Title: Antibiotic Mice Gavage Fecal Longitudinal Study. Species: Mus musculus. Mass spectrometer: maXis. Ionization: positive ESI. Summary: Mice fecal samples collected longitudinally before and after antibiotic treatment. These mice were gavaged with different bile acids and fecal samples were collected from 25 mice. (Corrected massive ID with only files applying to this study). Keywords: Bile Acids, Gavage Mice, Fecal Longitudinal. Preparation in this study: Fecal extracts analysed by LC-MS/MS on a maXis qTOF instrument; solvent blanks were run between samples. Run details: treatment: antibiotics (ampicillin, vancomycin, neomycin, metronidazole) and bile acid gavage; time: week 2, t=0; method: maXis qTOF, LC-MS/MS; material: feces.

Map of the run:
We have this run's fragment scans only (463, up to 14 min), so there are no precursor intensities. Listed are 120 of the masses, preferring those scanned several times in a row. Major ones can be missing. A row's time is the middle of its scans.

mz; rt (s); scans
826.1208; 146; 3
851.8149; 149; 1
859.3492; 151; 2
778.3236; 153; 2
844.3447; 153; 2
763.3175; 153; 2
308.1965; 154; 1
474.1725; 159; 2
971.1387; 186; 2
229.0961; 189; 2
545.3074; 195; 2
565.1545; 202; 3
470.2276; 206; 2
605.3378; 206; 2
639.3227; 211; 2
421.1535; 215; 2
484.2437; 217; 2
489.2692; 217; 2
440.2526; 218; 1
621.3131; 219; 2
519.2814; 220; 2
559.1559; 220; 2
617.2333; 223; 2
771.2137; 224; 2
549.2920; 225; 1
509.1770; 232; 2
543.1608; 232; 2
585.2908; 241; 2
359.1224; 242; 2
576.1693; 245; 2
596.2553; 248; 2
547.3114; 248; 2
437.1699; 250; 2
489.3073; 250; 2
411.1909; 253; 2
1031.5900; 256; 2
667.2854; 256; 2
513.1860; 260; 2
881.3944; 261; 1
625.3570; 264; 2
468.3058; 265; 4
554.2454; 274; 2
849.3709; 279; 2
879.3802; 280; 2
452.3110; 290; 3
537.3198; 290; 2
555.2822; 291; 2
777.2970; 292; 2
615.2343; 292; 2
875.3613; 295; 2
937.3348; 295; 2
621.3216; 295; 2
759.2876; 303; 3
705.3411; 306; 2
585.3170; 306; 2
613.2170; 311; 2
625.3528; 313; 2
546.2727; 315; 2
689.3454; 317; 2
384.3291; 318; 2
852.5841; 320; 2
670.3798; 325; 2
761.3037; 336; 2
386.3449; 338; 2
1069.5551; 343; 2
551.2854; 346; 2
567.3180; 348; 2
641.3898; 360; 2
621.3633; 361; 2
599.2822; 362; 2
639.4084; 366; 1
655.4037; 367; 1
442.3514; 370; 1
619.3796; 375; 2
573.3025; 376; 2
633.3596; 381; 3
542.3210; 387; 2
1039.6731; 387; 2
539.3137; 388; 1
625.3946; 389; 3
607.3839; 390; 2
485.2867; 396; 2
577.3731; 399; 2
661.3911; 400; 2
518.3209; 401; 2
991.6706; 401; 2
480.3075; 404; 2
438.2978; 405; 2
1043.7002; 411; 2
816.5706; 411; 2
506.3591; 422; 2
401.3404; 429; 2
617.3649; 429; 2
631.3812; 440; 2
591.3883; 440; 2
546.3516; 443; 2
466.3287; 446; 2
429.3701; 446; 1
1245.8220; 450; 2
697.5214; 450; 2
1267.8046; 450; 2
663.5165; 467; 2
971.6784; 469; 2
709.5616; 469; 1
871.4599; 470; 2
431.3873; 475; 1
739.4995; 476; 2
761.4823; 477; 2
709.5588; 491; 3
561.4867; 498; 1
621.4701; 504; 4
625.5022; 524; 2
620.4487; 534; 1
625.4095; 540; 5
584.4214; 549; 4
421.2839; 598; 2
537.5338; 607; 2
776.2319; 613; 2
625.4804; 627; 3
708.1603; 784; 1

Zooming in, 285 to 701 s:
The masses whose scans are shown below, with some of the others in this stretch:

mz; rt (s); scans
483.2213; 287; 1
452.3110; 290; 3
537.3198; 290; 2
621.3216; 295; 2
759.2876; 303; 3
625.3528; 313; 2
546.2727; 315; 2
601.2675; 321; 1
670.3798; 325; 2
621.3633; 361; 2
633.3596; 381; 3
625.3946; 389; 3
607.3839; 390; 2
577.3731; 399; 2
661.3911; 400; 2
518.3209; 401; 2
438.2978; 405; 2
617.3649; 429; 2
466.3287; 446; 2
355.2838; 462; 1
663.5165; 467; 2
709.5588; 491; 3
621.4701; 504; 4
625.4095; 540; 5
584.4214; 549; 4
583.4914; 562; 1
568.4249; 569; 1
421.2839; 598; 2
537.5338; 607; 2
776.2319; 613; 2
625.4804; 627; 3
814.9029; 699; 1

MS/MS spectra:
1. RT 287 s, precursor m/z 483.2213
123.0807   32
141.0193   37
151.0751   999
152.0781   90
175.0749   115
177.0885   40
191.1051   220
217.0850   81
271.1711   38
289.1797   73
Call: C24H35O10+; most likely C24H34O10 as [M+H]+. No structure assigned. (p = 0.91).
Peak formulas, by exact mass:
  151.0751 C9H11O2+
  175.0749 C11H11O2+
  217.0850 C13H13O3+
  289.1797 C18H25O3+

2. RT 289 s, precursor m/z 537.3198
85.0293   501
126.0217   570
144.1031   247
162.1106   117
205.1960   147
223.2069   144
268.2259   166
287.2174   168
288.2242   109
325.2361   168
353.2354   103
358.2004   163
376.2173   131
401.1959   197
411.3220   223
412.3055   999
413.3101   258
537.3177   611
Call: C25H49N2O8S+; most likely C25H48N2O8S as [M+H]+. No structure assigned. (p = 0.91). Likely class: Fatty Acyls.
Peak formulas, by exact mass:
  126.0217 C2H8NO3S+
  268.2259 C16H30NO2+
  325.2361 C19H33O4+
  353.2354 C17H37O5S+
  401.1959 C15H33N2O8S+
  411.3220 C23H43N2O4+
  412.3055 C23H42NO5+
  537.3177 precursor
Candidates for C25H48N2O8S [M+H]+, with the chance of each:
  C[N+](C)(C)CC(CC(=O)[O-])OC(=O)CCCCCCCCCCCCCCC(=O)NCCS(=O)(=O)O (in silico) (0.22)
  not listed (0.78)

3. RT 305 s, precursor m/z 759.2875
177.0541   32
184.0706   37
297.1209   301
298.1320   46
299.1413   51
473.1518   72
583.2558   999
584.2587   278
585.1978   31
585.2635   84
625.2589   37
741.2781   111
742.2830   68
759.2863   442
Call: C39H43N4O12+; most likely C39H42N4O12 as [M+H]+. No structure assigned. (p = 0.92). Likely class: Tetrapyrroles and derivatives.
Peak formulas, by exact mass:
  297.1209 C14H19NO6+•
  298.1320 C20H16N3+
  473.1518 C18H25N4O11+
  583.2558 C33H35N4O6+
  741.2781 C39H41N4O11+ (loss of H2O)
  759.2863 precursor

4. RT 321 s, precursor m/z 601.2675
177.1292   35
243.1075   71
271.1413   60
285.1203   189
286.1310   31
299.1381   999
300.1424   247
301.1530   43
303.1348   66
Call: Ion formula C33H37N4O7+; adduct and structure open. (p = 0.95). Likely class: Tetrapyrroles and derivatives.
Peak formulas, by exact mass:
  243.1075 C9H15N4O4+
  299.1381 C17H19N2O3+
  301.1530 C17H21N2O3+
  303.1348 C16H19N2O4+

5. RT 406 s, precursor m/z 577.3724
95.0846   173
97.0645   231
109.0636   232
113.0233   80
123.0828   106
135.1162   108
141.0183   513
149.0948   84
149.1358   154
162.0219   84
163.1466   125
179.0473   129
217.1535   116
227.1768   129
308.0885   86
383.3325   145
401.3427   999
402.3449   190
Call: Ion formula C33H53O8+; adduct and structure open. (p = 0.92).
Peak formulas, by exact mass:
  95.0846 C7H11+
  97.0645 C6H9O+
  109.0636 C7H9O+
  113.0233 C5H5O3+
  135.1162 C10H15+
  141.0183 C6H5O4+
  149.0948 C10H13O+
  401.3427 C27H45O2+

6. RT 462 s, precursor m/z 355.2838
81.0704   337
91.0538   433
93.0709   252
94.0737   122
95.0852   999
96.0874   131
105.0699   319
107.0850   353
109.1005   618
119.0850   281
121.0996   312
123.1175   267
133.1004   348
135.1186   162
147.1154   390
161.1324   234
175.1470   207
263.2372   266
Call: Ion formula C21H39O4+; adduct and structure open. (p = 1.00).
Peak formulas, by exact mass:
  81.0704 C6H9+
  91.0538 C7H7+
  95.0852 C7H11+
  105.0699 C8H9+
  107.0850 C8H11+
  109.1005 C8H13+
  119.0850 C9H11+
  123.1175 C9H15+
  133.1004 C10H13+
  161.1324 C12H17+
  175.1470 C13H19+
  263.2372 C18H31O+ (loss of C3H8O3)

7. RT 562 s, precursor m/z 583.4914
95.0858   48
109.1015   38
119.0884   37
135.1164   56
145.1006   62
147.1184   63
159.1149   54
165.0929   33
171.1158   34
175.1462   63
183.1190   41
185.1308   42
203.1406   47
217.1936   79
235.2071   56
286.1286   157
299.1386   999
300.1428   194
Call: Low-mass fragments fit 145.1006 C11H13+, 135.1164 C10H15+.

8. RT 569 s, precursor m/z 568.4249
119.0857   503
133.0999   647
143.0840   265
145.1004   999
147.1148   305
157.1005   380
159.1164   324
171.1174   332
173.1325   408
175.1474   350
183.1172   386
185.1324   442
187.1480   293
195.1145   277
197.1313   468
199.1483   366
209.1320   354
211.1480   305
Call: Low-mass fragments fit 173.1325 C13H17+, 171.1174 C13H15+, 159.1164 C12H15+, 157.1005 C12H13+, 145.1004 C11H13+, 119.0857 C9H11+.

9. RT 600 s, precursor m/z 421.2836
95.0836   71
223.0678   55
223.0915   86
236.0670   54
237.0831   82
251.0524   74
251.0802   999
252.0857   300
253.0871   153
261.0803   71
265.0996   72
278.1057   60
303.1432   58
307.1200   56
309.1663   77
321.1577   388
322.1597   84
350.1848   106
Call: C27H37N2O2+; most likely C27H36N2O2 as [M+H]+. No structure assigned. (p = 0.87). Likely class: Anthracenes. This scan alone may not settle the call.
Peak formulas, by exact mass:
  251.0802 C15H11N2O2+
  321.1577 C20H21N2O2+
Candidates for C27H36N2O2 [M+H]+, with the chance of each:
  1-(2-ethylhexylamino)-4-(pentylamino)anthracene-9,10-dione, CCCCCNc1ccc(NCC(CC)CCCC)c2c1C(=O)c1ccccc1C2=O (0.08)
  CCCCCCCCNc1ccc(NCCCCC)c2c1C(=O)c1ccccc1C2=O (in silico) (0.08)
  CCCCC(CC)CNc1ccc(NCCC(C)C)c2c1C(=O)c1ccccc1C2=O (0.07)
  not listed (0.77)

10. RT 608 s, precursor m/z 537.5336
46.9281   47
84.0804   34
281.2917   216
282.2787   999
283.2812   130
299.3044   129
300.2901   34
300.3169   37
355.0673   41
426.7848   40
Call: Tentatively N-[2-(hexadecanoylamino)ethyl]hexadecanamide, CCCCCCCCCCCCCCCC(=O)NCCNC(=O)CCCCCCCCCCCCCCC or a related isomer (C34H68N2O2, [M+H]+). (p = 0.67). Likely class: Fatty Acyls.
Peak formulas, by exact mass:
  282.2787 C18H36NO+
  299.3044 C18H39N2O+

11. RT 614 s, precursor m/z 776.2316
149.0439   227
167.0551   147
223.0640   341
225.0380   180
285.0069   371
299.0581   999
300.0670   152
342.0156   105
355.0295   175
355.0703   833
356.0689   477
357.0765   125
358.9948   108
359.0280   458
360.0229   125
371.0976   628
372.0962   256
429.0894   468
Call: Reads as siloxane background ion. (p = 0.95)

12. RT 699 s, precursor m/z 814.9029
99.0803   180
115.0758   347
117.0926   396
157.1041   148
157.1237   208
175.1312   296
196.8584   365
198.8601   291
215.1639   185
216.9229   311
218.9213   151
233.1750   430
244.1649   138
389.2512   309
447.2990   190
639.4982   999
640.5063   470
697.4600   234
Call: Low-mass fragments fit 115.0758 C6H11O2+, 99.0803 C6H11O+.

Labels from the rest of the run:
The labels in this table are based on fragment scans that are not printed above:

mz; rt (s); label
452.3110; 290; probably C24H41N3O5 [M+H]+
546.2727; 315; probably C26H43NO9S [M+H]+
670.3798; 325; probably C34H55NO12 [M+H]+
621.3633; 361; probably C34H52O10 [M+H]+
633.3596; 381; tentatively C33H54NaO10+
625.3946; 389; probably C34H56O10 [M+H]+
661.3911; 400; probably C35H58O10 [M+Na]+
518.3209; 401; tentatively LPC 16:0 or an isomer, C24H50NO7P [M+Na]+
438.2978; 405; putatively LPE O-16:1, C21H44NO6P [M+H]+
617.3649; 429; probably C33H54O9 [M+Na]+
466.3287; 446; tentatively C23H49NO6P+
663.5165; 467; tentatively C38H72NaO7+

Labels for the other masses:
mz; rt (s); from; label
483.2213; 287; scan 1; probably C24H34O10 [M+H]+
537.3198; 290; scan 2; probably C25H48N2O8S [M+H]+
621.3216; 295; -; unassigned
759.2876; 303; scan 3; probably C39H42N4O12 [M+H]+
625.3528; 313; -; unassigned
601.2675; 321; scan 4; C33H37N4O7+
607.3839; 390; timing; probably [M+H-H2O]+ of the molecule that gives 625.3946 (C34H56O10)
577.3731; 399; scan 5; C33H53O8+
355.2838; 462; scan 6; C21H39O4+
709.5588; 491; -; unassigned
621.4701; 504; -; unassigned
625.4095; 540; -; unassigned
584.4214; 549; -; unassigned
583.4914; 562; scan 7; unassigned
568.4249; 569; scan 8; unassigned
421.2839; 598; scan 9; probably C27H36N2O2 [M+H]+
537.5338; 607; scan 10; tentatively N-[2-(hexadecanoylamino)ethyl]hexadecanamide or an isomer, C34H68N2O2 [M+H]+, usually a lab contaminant
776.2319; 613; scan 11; probably a siloxane background ion
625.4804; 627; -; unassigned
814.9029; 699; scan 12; unassigned

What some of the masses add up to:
- At 389 s, 2 masses probably come from one molecule, C34H56O10: 625.3946 [M+H]+ and 607.3839 [M+H-H2O]+.